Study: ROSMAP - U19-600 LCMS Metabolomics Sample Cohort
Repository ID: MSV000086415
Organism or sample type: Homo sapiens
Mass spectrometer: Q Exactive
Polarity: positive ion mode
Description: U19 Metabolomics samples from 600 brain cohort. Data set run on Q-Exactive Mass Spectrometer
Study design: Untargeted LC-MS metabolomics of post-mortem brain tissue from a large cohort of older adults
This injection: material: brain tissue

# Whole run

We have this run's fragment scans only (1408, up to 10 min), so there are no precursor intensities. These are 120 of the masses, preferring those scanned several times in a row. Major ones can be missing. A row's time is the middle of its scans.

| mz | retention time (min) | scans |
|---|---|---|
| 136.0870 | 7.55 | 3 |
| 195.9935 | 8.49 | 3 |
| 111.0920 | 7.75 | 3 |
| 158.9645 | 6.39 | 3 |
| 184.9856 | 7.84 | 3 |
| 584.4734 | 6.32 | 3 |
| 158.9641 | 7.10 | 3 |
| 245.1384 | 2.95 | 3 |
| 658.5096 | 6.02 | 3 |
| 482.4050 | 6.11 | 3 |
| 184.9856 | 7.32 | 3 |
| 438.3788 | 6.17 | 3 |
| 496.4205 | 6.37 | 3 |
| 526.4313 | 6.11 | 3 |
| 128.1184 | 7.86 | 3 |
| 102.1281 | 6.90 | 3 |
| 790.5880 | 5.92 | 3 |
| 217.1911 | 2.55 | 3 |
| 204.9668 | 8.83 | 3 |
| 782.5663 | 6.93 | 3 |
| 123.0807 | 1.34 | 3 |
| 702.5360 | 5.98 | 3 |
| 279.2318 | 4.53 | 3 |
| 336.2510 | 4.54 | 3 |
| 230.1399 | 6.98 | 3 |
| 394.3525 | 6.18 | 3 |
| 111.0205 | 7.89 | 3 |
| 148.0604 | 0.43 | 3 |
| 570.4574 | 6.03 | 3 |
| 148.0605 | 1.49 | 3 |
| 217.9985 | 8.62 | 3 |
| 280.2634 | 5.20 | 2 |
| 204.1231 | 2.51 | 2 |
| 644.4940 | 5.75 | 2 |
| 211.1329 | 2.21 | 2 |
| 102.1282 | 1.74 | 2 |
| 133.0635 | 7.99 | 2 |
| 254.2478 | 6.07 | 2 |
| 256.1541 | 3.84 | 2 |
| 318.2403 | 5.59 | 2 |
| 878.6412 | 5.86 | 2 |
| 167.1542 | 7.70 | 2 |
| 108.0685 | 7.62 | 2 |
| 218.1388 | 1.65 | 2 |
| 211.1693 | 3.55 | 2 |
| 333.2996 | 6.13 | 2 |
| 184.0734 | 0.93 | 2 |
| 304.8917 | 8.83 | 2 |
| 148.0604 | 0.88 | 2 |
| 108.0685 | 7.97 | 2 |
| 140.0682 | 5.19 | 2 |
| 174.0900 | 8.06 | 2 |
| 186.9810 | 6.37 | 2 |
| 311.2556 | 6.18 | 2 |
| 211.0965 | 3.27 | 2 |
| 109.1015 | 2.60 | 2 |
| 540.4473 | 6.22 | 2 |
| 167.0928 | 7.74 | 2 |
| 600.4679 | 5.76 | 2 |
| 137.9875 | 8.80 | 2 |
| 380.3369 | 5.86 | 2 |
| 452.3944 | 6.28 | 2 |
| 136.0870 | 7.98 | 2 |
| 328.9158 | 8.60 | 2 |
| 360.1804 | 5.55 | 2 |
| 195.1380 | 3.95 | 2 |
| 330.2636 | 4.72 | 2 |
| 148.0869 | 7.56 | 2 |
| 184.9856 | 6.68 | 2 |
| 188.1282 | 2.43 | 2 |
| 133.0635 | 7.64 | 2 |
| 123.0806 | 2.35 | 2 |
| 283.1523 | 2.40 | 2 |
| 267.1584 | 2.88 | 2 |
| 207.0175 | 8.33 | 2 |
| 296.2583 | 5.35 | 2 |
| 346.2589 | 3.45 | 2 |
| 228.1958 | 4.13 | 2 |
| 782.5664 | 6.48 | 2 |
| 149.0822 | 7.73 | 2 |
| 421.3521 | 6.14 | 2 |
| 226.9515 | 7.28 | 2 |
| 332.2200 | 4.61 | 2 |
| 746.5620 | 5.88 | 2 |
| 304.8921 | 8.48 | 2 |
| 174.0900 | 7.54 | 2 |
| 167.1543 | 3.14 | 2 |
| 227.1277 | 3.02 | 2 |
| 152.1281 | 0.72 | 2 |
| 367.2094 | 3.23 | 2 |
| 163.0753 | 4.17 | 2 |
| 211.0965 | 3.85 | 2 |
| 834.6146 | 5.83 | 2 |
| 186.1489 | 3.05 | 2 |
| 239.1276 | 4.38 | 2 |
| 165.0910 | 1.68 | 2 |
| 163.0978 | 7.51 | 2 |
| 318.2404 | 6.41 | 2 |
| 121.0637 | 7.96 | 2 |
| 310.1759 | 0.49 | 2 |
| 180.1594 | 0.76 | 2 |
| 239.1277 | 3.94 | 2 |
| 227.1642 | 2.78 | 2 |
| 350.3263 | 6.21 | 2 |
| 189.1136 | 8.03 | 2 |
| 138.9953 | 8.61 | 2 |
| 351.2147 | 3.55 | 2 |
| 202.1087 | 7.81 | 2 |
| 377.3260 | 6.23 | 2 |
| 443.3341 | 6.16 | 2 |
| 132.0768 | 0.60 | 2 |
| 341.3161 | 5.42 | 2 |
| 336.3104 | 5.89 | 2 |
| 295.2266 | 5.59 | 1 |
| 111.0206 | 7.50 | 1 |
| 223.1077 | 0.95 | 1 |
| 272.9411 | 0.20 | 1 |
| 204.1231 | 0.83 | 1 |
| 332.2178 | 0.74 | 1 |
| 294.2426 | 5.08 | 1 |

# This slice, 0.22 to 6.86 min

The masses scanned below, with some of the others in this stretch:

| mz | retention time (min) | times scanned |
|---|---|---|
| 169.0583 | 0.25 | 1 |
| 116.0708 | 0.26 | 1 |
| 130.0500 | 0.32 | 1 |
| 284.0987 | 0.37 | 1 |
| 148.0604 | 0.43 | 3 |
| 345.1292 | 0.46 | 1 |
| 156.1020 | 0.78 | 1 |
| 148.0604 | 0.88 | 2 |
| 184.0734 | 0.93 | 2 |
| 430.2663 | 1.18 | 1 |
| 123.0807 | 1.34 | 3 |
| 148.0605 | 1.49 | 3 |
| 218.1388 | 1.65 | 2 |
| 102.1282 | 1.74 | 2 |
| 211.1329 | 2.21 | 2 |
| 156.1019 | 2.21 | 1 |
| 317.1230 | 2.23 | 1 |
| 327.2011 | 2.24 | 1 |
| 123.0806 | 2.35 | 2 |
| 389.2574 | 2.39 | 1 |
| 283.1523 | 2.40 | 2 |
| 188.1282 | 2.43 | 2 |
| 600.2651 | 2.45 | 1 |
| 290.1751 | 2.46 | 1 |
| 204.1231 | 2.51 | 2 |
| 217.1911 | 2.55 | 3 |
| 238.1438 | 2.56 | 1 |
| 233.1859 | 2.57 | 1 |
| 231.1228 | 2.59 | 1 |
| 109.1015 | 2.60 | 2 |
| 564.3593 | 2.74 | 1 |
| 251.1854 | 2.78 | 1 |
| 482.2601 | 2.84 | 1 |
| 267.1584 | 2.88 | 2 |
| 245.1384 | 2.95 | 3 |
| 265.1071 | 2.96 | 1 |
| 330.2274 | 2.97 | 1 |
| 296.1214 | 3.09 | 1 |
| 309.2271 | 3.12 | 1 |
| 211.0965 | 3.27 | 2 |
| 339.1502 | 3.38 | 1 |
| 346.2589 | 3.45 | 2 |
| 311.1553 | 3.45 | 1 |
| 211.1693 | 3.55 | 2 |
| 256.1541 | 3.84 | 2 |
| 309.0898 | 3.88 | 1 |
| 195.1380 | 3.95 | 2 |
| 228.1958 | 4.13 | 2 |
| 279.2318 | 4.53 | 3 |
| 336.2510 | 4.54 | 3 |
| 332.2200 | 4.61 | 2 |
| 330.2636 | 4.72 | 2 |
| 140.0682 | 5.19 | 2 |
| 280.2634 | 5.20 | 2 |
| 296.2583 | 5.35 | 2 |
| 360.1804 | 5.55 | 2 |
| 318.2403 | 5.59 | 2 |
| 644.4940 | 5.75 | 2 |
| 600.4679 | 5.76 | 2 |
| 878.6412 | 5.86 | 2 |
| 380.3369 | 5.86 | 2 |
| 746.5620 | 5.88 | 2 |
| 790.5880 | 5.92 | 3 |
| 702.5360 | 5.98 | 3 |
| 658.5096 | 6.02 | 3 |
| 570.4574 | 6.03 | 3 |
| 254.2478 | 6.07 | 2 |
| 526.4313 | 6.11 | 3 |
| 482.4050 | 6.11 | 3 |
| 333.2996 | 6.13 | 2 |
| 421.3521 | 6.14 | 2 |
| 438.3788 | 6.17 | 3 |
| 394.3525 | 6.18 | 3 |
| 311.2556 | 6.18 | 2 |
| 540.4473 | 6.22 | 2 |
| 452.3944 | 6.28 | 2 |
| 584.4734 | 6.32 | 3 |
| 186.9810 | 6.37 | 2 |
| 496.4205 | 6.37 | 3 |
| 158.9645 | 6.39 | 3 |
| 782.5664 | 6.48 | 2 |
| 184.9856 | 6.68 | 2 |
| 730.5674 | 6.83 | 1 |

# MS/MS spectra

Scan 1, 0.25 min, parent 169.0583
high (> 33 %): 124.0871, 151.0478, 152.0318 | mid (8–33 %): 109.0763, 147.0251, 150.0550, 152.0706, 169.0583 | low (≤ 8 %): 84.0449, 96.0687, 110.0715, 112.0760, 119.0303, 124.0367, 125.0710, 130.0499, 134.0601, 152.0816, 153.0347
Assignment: Tentatively Glutamine, NC(=O)CCC(N)C(=O)O (C5H10N2O3, [M+Na]+). Estimated probability 0.58.
Peaks: 84.0449 = C4H6NO+ (CH4NNaO2 lost) | 124.0367 = C4H7NNaO2+ (CH3NO lost) | 130.0499 = C5H8NO3+ (H2NNa lost) | 151.0478 = C5H8N2NaO2+ (H2O lost) | 152.0318 = C5H7NNaO3+ (NH3 lost) | 169.0583 = C5H10N2NaO3+ precursor
Candidates for C5H10N2O3 [M+Na]+, with the chance of each: 58% Glutamine, NC(=O)CCC(N)C(=O)O | 42% not listed

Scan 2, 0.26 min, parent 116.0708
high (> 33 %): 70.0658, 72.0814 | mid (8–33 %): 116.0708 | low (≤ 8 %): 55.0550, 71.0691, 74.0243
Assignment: The ion is C5H10NO2+. Estimated probability 1.00. Likely class: Carboxylic acids and derivatives. May be an in-source fragment.
Peaks: 55.0550 = C4H7+ (CH3NO2 lost) | 70.0658 = C4H8N+ (CH2O2 lost) | 72.0814 = C4H10N+ (CO2 lost) | 74.0243 = C2H4NO2+ (C3H6 lost) | 116.0708 = C5H10NO2+ precursor

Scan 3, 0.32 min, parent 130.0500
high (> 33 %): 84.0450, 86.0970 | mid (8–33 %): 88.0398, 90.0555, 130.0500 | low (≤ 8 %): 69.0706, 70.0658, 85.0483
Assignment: Elutes with scan 1, and the two masses fit one molecule, C5H10N2O3, as [M+Na]+ there and [M+H-NH3]+ here. The ion is then C5H8NO3+.
Peaks: 84.0450 = C4H6NO+ (CH2O2 lost) | 88.0398 = C3H6NO2+ (C2H2O lost) | 130.0500 = C5H8NO3+ precursor

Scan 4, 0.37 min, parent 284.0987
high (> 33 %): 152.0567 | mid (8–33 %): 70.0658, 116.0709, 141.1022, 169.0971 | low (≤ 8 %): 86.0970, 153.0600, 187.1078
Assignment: Likely formula C10H13N5O5 ([M+H]+, ion C10H14N5O5+). Estimated probability 0.95. Likely class: Purine nucleosides.
Peaks: 70.0658 = C4H8N+ | 116.0709 = C5H10NO2+ | 141.1022 = C7H13N2O+ | 152.0567 = C5H6N5O+ | 169.0971 = C8H13N2O2+
Candidates for C10H13N5O5 [M+H]+, with the chance of each: 18% Guanosine, Nc1nc2c(ncn2C2OC(CO)C(O)C2O)c(=O)[nH]1 | 4% Crotonoside, Nc1nc(O)nc2c1ncn2C1OC(CO)C(O)C1O | 78% not listed

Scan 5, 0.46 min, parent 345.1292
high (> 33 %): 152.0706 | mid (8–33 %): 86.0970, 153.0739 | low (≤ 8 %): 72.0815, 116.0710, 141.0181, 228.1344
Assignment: Acetaminophen glucuronide, CC(=O)Nc1ccc(OC2OC(C(=O)O)C(O)C(O)C2O)cc1 or a close isomer (C14H17NO8, [M+NH4]+). Estimated probability 0.92. Likely class: Organooxygen compounds.
Peaks: 86.0970 = C5H12N+ | 141.0181 = C6H5O4+ | 152.0706 = C8H10NO2+

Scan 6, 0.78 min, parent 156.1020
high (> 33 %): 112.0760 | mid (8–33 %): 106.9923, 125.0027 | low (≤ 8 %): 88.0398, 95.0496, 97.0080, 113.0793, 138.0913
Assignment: The ion is C8H14NO2+. Estimated probability 0.97.
Peaks: 88.0398 = C3H6NO2+ (C5H8 lost) | 112.0760 = C6H10NO+ (C2H4O lost)
Candidates for C8H13NO2 [M+H]+, with the chance of each: 7% 2-(7-oxoazepan-2-yl)acetaldehyde, O=CCC1CCCCC(=O)N1 | 4% 2-[(2S,4S)-4-methyl-6-oxopiperidin-2-yl]acetaldehyde, CC1CC(=O)NC(CC=O)C1 | 89% not listed

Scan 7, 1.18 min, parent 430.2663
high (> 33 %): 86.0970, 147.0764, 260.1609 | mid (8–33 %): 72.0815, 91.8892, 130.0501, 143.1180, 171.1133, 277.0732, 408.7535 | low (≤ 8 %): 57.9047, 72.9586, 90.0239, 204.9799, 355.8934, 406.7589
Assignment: Likely formula C19H35N5O6 ([M+H]+, ion C19H36N5O6+). Estimated probability 0.94. Likely class: Polypeptides.
Peaks: 72.0815 = C4H10N+ | 86.0970 = C5H12N+ | 130.0501 = C5H8NO3+ | 143.1180 = C7H15N2O+ | 147.0764 = C5H11N2O3+ | 171.1133 = C8H15N2O2+ | 260.1609 = C11H22N3O4+
Candidates for C19H35N5O6 [M+H]+, with the chance of each: 9% CC(C)CC(NC(=O)C(NC(=O)C(C)N)C(C)C)C(=O)NC(CCC(N)=O)C(=O)O (in silico) | 3% CCC(C)C(NC(=O)C(NC(=O)C(C)N)C(C)C)C(=O)NC(CCC(N)=O)C(=O)O (in silico) | 88% not listed

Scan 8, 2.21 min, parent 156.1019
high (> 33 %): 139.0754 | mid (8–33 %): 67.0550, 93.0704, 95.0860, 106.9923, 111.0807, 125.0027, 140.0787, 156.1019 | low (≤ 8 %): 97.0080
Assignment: The ion is C8H14NO2+. Estimated probability 0.98.
Peaks: 67.0550 = C5H7+ (C3H7NO2 lost) | 93.0704 = C7H9+ (CH5NO2 lost) | 95.0860 = C7H11+ (CH3NO2 lost) | 111.0807 = C7H11O+ (CH3NO lost) | 139.0754 = C8H11O2+ (NH3 lost) | 156.1019 = C8H14NO2+ precursor

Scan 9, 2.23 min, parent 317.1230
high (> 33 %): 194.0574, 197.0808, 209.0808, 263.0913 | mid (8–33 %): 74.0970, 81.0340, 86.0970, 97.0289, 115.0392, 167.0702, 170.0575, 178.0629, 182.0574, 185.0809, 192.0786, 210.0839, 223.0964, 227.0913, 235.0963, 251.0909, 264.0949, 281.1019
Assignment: Level 4: C14H20O8 | [M+H]+.
Peaks: 81.0340 = C5H5O+ | 97.0289 = C5H5O2+ | 115.0392 = C5H7O3+ | 167.0702 = C9H11O3+ | 170.0575 = C8H10O4+• | 178.0629 = C10H10O3+• | 182.0574 = C9H10O4+• | 185.0809 = C9H13O4+ | 192.0786 = C11H12O3+• | 194.0574 = C10H10O4+• | 197.0808 = C10H13O4+ | 209.0808 = C11H13O4+ | 223.0964 = C12H15O4+ (C2H6O4 lost) | 227.0913 = C11H15O5+ (C3H6O3 lost) | 235.0963 = C13H15O4+ | 251.0909 = C13H15O5+ | 263.0913 = C14H15O5+ (3 H2O lost) | 281.1019 = C14H17O6+ (2 H2O lost)

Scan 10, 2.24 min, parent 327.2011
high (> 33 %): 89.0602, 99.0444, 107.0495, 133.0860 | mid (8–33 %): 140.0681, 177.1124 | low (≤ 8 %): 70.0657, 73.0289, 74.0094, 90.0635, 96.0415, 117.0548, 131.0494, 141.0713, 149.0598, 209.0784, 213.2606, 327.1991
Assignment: [M+H]+ of C14H30O8: heptaethylene glycol, OCCOCCOCCOCCOCCOCCOCCO. Estimated probability 0.94.
Peaks: 73.0289 = C3H5O2+ | 89.0602 = C4H9O2+ | 99.0444 = C5H7O2+ | 107.0495 = C7H7O+ | 117.0548 = C5H9O3+ | 131.0494 = C9H7O+ | 133.0860 = C6H13O3+ | 149.0598 = C9H9O2+ | 177.1124 = C8H17O4+ | 327.1991 = C14H31O8+ precursor
Candidates for C14H30O8 [M+H]+, with the chance of each: 94% heptaethylene glycol, OCCOCCOCCOCCOCCOCCOCCO | 6% not listed

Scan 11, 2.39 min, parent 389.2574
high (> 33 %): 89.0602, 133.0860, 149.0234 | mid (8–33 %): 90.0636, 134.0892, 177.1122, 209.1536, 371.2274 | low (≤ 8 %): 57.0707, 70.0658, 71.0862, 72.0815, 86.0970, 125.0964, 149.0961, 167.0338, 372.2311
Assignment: [M+NH4]+ of C16H34O9, probably Octaethylene glycol, OCCOCCOCCOCCOCCOCCOCCOCCO. Estimated probability 0.83. Likely class: Organooxygen compounds. The selected precursor is its M+1 isotope peak.

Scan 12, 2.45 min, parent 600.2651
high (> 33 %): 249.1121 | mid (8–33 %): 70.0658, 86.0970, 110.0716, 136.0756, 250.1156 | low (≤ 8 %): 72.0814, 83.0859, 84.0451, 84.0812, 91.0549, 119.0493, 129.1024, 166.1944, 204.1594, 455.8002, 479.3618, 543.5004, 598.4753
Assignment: The ion is C28H42NO13+. Estimated probability 0.99.
Peaks: 91.0549 = C7H7+ | 119.0493 = C8H7O+ | 204.1594 = C10H22NO3+ | 249.1121 = C14H17O4+

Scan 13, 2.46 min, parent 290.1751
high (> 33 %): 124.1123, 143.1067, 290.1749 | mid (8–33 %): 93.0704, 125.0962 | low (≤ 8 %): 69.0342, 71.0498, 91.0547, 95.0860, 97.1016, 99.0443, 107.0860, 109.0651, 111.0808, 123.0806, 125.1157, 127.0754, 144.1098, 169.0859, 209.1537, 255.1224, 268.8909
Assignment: The ion is C17H24NO3+. Estimated probability 0.99.
Peaks: 71.0498 = C4H7O+ | 91.0547 = C7H7+ | 93.0704 = C7H9+ | 95.0860 = C7H11+ | 97.1016 = C7H13+ | 107.0860 = C8H11+ | 123.0806 = C8H11O+ | 124.1123 = C8H14N+ | 125.0962 = C8H13O+ | 143.1067 = C8H15O2+ | 169.0859 = C9H13O3+ | 290.1749 = C17H24NO3+ precursor

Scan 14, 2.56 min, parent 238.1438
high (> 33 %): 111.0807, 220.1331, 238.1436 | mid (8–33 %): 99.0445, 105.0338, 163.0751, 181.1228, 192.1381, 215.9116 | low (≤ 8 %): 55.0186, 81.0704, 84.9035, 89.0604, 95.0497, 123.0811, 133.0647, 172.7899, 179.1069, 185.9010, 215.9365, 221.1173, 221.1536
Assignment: The ion is C13H20NO3+. Estimated probability 0.98.
Peaks: 55.0186 = C3H3O+ | 81.0704 = C6H9+ | 95.0497 = C6H7O+ | 99.0445 = C5H7O2+ | 105.0338 = C7H5O+ | 111.0807 = C7H11O+ | 123.0811 = C8H11O+ | 133.0647 = C9H9O+ | 163.0751 = C10H11O2+ (C3H9NO lost) | 179.1069 = C11H15O2+ (C2H5NO lost) | 181.1228 = C11H17O2+ (C2H3NO lost) | 192.1381 = C12H18NO+ (CH2O2 lost) | 220.1331 = C13H18NO2+ (H2O lost) | 221.1173 = C13H17O3+ (NH3 lost) | 238.1436 = C13H20NO3+ precursor

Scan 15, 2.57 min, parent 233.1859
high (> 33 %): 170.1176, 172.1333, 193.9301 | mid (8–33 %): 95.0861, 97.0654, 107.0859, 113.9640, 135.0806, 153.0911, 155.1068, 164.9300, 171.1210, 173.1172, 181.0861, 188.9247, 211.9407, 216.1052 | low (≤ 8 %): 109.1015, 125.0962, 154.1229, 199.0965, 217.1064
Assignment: The ion is C11H25N2O3+. This ion alone may not settle the call. Estimated probability 0.91.
Peaks: 95.0861 = C7H11+ | 97.0654 = C6H9O+ | 107.0859 = C8H11+ | 109.1015 = C8H13+ | 125.0962 = C8H13O+ | 154.1229 = C9H16NO+ | 155.1068 = C9H15O2+ | 170.1176 = C9H16NO2+ | 172.1333 = C9H18NO2+ (C2H7NO lost) | 173.1172 = C9H17O3+ (C2H8N2 lost)

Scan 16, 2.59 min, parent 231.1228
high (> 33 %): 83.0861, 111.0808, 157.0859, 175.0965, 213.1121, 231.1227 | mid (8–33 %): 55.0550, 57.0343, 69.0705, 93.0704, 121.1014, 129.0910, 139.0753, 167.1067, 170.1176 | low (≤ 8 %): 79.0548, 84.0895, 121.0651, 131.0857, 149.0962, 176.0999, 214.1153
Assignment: Likely formula C11H18O5 ([M+H]+, ion C11H19O5+). Estimated probability 0.89.
Peaks: 55.0550 = C4H7+ | 57.0343 = C3H5O+ | 69.0705 = C5H9+ | 79.0548 = C6H7+ | 83.0861 = C6H11+ | 93.0704 = C7H9+ | 111.0808 = C7H11O+ | 121.0651 = C8H9O+ | 121.1014 = C9H13+ | 129.0910 = C7H13O2+ | 131.0857 = C10H11+ | 139.0753 = C8H11O2+ (C3H8O3 lost) | 149.0962 = C10H13O+ | 157.0859 = C8H13O3+ (C3H6O2 lost) | 167.1067 = C10H15O2+ (CH2O2 + H2O lost) | 175.0965 = C8H15O4+ (C3H4O lost) | 213.1121 = C11H17O4+ (H2O lost) | 231.1227 = C11H19O5+ precursor
Candidates for C11H18O5 [M+H]+, with the chance of each: 28% 8-(oxiran-2-ylmethoxy)-8-oxooctanoic acid, O=C(O)CCCCCCC(=O)OCC1CO1 | 72% not listed

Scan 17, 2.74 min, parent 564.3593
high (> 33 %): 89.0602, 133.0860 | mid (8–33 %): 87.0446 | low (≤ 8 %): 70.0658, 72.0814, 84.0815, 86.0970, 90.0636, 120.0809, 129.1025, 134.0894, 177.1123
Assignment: The ion is C24H54NO13+. Estimated probability 1.00. Likely class: Organooxygen compounds.
Peaks: 87.0446 = C4H7O2+ | 89.0602 = C4H9O2+ | 133.0860 = C6H13O3+ | 177.1123 = C8H17O4+

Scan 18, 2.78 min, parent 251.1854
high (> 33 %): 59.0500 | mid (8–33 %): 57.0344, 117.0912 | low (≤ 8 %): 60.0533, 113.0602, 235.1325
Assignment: Likely formula C12H26O5 ([M+H]+, ion C12H27O5+). Estimated probability 0.96. Likely class: Organooxygen compounds.
Peaks: 57.0344 = C3H5O+ | 59.0500 = C3H7O+ | 117.0912 = C6H13O2+
Candidates for C12H26O5 [M+H]+, with the chance of each: 48% Tetrapropylene glycol, CC(O)COC(C)COC(C)COC(C)CO | 5% CC(O)COCC(C)OC(C)COCC(C)O | 4% 1-[2-[2-(2-hydroxypropoxy)propoxy]propoxy]propan-2-ol, CC(O)COCC(C)OCC(C)OCC(C)O | 4% CC(O)COC(C)COCC(C)OCC(C)O | 39% not listed

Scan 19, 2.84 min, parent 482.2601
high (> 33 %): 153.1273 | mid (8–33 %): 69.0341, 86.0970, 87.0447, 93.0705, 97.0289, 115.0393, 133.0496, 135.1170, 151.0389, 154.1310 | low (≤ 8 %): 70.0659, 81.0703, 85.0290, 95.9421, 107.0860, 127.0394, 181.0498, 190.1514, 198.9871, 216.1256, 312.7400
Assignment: Likely formula C21H36O11 ([M+NH4]+, ion C21H40NO11+). Estimated probability 0.97.
Peaks: 69.0341 = C4H5O+ | 81.0703 = C6H9+ | 85.0290 = C4H5O2+ | 87.0447 = C4H7O2+ | 93.0705 = C7H9+ | 97.0289 = C5H5O2+ | 107.0860 = C8H11+ | 115.0393 = C5H7O3+ | 127.0394 = C6H7O3+ | 133.0496 = C5H9O4+ | 135.1170 = C10H15+ | 151.0389 = C8H7O3+ | 153.1273 = C10H17O+ | 181.0498 = C9H9O4+
Candidates for C21H36O11 [M+NH4]+, with the chance of each: 13% C=CC1(C)CCC(C(C)(C)OC2OC(COC3OCC(O)(CO)C3O)C(O)C(O)C2O)O1 | 4% CC1(C)C2CCC(O)(COC3OC(COC4OCC(O)(CO)C4O)C(O)C(O)C3O)C1C2 | 4% CC1(C)OC2(C)CCC1CC2OC1OC(COC2OCC(O)(CO)C2O)C(O)C(O)C1O | 4% Linalool oxide D 3-[apiosyl-(1->6)-glucoside], C=CC1(C)CCC(OC2OC(COC3OCC(O)(CO)C3O)C(O)C(O)C2O)C(C)(C)O1 | 75% not listed

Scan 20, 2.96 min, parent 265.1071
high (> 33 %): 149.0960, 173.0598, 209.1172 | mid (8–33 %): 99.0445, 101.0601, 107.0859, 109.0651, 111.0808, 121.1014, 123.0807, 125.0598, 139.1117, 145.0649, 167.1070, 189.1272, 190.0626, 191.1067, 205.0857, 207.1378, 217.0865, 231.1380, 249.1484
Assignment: The ion is C14H17O5+. Estimated probability 0.97.
Peaks: 99.0445 = C5H7O2+ | 101.0601 = C5H9O2+ | 107.0859 = C8H11+ | 109.0651 = C7H9O+ | 111.0808 = C7H11O+ | 121.1014 = C9H13+ | 123.0807 = C8H11O+ | 125.0598 = C7H9O2+ | 145.0649 = C10H9O+ | 149.0960 = C10H13O+ | 167.1070 = C10H15O2+ (C4H2O3 lost) | 173.0598 = C11H9O2+ (C3H8O3 lost) | 191.1067 = C12H15O2+ (C2H2O3 lost) | 205.0857 = C12H13O3+ (C2H4O2 lost) | 209.1172 = C12H17O3+ (C2O2 lost) | 217.0865 = C13H13O3+ (CH4O2 lost)

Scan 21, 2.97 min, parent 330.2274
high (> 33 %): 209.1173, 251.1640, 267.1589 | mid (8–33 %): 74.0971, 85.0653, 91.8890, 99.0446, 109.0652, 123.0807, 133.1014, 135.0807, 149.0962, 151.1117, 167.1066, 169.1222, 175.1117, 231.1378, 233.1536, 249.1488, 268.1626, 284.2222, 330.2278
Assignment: Likely formula C17H28O5 ([M+NH4]+, ion C17H32NO5+). Estimated probability 0.84.
Peaks: 85.0653 = C5H9O+ | 99.0446 = C5H7O2+ | 109.0652 = C7H9O+ | 123.0807 = C8H11O+ | 133.1014 = C10H13+ | 135.0807 = C9H11O+ | 149.0962 = C10H13O+ | 151.1117 = C10H15O+ | 167.1066 = C10H15O2+ | 169.1222 = C10H17O2+ | 175.1117 = C12H15O+ | 231.1378 = C15H19O2+ | 233.1536 = C15H21O2+ | 249.1488 = C15H21O3+ | 251.1640 = C15H23O3+ | 267.1589 = C15H23O4+ | 284.2222 = C16H30NO3+ (CH2O2 lost) | 330.2278 = C17H32NO5+ precursor
Candidates for C17H28O5 [M+NH4]+, with the chance of each: 22% Arteether, CCOC1OC2OC3(C)CCC4C(C)CCC(C1C)C24OO3 | 78% not listed

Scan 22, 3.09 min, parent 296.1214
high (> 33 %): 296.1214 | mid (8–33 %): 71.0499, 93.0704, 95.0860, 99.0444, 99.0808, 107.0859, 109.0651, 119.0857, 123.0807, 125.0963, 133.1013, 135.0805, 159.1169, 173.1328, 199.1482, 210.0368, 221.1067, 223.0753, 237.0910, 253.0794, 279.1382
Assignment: The ion is C17H18N3S+.

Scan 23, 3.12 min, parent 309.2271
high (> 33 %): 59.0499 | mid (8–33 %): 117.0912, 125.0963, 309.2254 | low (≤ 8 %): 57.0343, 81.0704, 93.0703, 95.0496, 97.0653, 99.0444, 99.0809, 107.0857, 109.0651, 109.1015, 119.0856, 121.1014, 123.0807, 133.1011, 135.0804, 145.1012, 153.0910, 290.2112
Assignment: Likely formula C15H32O6 ([M+H]+, ion C15H33O6+). Estimated probability 0.98. Likely class: Organooxygen compounds.
Peaks: 57.0343 = C3H5O+ | 59.0499 = C3H7O+ | 81.0704 = C6H9+ | 93.0703 = C7H9+ | 95.0496 = C6H7O+ | 97.0653 = C6H9O+ | 99.0444 = C5H7O2+ | 99.0809 = C6H11O+ | 107.0857 = C8H11+ | 109.0651 = C7H9O+ | 109.1015 = C8H13+ | 117.0912 = C6H13O2+ | 119.0856 = C9H11+ | 121.1014 = C9H13+ | 123.0807 = C8H11O+ | 125.0963 = C8H13O+ | 133.1011 = C10H13+ | 135.0804 = C9H11O+ | 145.1012 = C11H13+ | 153.0910 = C9H13O2+ | 309.2254 = C15H33O6+ precursor
Candidates for C15H32O6 [M+H]+, with the chance of each: 18% PPG (5), CC(O)COC(C)COC(C)COC(C)COC(C)CO | 82% not listed

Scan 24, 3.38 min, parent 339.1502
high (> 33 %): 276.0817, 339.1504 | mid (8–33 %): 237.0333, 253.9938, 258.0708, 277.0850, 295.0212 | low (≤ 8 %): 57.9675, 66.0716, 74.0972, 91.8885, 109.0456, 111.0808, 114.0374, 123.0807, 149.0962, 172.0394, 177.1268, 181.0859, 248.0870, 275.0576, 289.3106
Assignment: Losses from the precursor: C3H9NO2 to 248.0870. Fragments with one fitting formula: 149.0962 C10H13O+, 123.0807 C8H11O+, 111.0808 C7H11O+.

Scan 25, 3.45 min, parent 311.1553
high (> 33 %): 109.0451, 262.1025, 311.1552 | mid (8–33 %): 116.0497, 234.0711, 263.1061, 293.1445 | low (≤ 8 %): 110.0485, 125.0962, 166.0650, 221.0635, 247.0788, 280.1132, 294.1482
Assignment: Tentative: N-desmethyl-citalopram (C19H19FN2O, [M+H]+), CNCCCC1(c2ccc(F)cc2)OCc2cc(C#N)ccc21, or a close isomer.
Peaks: 109.0451 = C7H6F+ | 166.0650 = C12H8N+ | 234.0711 = C16H9FN+ | 262.1025 = C18H13FN+ | 293.1445 = C19H18FN2+ (H2O lost) | 311.1552 = C19H20FN2O+ precursor

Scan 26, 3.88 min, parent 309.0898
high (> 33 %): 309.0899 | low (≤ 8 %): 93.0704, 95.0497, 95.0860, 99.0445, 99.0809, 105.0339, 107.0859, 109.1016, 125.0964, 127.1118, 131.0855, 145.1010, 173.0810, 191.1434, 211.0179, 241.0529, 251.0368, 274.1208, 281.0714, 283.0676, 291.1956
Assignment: [M+H]+ of C17H13ClN4: alprazolam, Cc1nnc2n1-c1ccc(Cl)cc1C(c1ccccc1)=NC2.

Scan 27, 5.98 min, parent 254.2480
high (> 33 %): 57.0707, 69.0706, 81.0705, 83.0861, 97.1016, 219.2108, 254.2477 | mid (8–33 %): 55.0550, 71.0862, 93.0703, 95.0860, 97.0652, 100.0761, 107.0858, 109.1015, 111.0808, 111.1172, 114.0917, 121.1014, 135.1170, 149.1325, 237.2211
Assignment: Likely formula C16H31NO ([M+H]+, ion C16H32NO+). Estimated probability 0.75. Likely class: Fatty Acyls.
Peaks: 55.0550 = C4H7+ | 57.0707 = C4H9+ | 69.0706 = C5H9+ | 71.0862 = C5H11+ | 81.0705 = C6H9+ | 83.0861 = C6H11+ | 93.0703 = C7H9+ | 95.0860 = C7H11+ | 97.0652 = C6H9O+ | 97.1016 = C7H13+ | 100.0761 = C5H10NO+ | 107.0858 = C8H11+ | 109.1015 = C8H13+ | 111.0808 = C7H11O+ | 111.1172 = C8H15+ | 114.0917 = C6H12NO+ | 121.1014 = C9H13+ | 135.1170 = C10H15+ | 219.2108 = C16H27+ (H2O + NH3 lost) | 237.2211 = C16H29O+ (NH3 lost) | 254.2477 = C16H32NO+ precursor

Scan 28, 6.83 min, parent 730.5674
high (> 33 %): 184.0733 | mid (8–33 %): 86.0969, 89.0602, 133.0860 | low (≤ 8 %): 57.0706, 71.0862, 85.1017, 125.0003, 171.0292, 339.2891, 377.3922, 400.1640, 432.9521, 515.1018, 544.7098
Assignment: Fragments with one fitting formula: 133.0860 C6H13O3+, 89.0602 C4H9O2+, 86.0969 C5H12N+. Commonly read as 89.0602 (polyethylene glycol unit), though other structures fit.

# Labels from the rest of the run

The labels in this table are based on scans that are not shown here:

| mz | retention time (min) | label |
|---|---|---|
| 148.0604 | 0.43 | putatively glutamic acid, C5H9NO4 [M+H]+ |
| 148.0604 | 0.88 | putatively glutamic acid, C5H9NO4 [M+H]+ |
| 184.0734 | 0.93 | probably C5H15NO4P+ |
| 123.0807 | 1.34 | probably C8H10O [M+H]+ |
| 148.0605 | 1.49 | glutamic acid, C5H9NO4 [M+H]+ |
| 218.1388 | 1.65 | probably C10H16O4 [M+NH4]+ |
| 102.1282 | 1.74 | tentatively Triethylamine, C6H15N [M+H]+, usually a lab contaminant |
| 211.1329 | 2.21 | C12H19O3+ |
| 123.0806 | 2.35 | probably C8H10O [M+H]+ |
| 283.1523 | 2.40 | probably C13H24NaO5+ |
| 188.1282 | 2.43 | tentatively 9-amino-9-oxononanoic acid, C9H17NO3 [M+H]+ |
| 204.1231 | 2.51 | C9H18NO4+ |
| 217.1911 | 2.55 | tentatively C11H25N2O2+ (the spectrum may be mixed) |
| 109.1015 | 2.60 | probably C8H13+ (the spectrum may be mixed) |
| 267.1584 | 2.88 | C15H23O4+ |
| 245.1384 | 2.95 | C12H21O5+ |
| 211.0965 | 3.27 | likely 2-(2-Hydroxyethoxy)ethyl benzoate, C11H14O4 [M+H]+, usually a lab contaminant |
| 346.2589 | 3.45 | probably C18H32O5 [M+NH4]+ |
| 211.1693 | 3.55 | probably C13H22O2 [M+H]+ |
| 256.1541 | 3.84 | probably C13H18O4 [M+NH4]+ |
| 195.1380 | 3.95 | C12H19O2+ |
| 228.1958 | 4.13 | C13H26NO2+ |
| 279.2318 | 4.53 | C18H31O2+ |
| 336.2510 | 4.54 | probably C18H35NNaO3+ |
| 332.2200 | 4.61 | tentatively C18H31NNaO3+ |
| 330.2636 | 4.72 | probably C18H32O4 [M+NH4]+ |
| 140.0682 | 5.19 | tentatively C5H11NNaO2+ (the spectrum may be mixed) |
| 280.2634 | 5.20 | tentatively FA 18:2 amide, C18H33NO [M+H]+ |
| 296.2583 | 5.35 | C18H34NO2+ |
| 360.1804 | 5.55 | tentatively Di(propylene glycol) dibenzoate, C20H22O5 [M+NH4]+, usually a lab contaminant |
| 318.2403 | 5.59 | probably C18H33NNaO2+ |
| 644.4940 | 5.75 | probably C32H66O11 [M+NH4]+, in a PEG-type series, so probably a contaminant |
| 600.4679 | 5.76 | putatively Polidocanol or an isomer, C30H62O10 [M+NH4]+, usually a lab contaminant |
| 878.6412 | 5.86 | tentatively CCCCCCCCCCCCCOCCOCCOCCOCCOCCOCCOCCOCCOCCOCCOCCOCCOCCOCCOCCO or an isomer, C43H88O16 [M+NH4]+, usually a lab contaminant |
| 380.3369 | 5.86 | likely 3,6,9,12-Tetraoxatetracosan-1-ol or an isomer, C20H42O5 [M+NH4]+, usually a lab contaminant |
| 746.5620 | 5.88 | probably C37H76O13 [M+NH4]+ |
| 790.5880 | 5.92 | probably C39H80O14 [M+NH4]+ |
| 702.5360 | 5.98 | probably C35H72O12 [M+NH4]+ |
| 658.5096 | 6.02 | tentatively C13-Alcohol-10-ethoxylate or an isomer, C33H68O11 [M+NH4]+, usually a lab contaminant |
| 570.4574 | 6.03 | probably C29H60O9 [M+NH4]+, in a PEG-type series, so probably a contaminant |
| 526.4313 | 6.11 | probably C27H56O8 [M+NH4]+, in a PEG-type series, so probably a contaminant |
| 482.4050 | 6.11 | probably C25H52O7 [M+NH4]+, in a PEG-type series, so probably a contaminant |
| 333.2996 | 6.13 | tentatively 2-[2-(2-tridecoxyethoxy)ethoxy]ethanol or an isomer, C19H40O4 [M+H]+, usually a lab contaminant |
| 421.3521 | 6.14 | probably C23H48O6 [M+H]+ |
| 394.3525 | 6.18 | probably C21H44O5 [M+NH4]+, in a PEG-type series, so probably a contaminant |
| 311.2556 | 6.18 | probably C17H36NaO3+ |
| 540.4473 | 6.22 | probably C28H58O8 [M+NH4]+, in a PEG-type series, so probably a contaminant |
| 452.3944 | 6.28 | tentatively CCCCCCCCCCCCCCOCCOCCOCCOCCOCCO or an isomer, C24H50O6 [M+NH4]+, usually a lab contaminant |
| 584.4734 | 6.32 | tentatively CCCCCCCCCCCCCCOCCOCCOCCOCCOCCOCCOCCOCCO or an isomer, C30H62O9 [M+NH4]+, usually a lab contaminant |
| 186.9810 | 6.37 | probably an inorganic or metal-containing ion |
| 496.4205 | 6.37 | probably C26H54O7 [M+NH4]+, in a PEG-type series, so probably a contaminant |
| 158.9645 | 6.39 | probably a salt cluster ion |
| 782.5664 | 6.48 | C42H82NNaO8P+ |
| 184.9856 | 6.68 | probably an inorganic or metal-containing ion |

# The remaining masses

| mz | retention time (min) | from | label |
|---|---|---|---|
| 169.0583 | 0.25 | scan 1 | tentatively Glutamine, C5H10N2O3 [M+Na]+ |
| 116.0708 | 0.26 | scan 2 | C5H10NO2+ |
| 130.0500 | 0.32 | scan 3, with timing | probably [M+H-NH3]+ of the molecule that gives 169.0583 (tentatively Glutamine) |
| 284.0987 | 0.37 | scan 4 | probably C10H13N5O5 [M+H]+ |
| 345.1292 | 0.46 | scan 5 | Acetaminophen glucuronide or an isomer, C14H17NO8 [M+NH4]+ |
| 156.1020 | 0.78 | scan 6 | C8H14NO2+ |
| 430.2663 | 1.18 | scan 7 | probably C19H35N5O6 [M+H]+ |
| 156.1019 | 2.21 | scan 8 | C8H14NO2+ |
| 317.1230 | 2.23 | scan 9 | probably C14H20O8 [M+H]+ |
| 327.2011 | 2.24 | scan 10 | heptaethylene glycol, C14H30O8 [M+H]+, usually a lab contaminant |
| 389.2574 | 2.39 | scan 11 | perhaps an isotope peak of C16H38NO9+ |
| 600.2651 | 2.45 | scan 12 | C28H42NO13+ |
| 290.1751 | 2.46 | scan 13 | C17H24NO3+ |
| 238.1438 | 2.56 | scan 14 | C13H20NO3+ |
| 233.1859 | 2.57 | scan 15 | probably C11H25N2O3+ |
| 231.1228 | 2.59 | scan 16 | probably C11H18O5 [M+H]+ |
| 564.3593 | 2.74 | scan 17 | C24H54NO13+ |
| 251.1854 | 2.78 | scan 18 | probably C12H26O5 [M+H]+ |
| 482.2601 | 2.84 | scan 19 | probably C21H36O11 [M+NH4]+ |
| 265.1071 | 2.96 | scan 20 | C14H17O5+ |
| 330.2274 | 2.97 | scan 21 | probably C17H28O5 [M+NH4]+ |
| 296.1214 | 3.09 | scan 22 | probably C17H18N3S+ |
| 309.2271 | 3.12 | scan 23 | probably C15H32O6 [M+H]+ |
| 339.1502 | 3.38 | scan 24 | not assigned |
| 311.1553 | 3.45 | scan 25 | tentatively N-desmethyl-citalopram or an isomer, C19H19FN2O [M+H]+ |
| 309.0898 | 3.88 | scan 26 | likely alprazolam, C17H13ClN4 [M+H]+ |
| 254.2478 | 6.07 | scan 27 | probably C16H31NO [M+H]+ |
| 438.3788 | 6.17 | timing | probably [M+NH4]+ of the molecule that gives 421.3521 (C23H48O6) |
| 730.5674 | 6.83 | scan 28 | not assigned |

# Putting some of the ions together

- At 0.25 min, 2 masses probably come from one molecule, tentatively Glutamine (C5H10N2O3): 169.0583 [M+Na]+ and 130.0500 [M+H-NH3]+.
- At 6.14 min, 2 masses probably come from one molecule, C23H48O6: 421.3521 [M+H]+ and 438.3788 [M+NH4]+.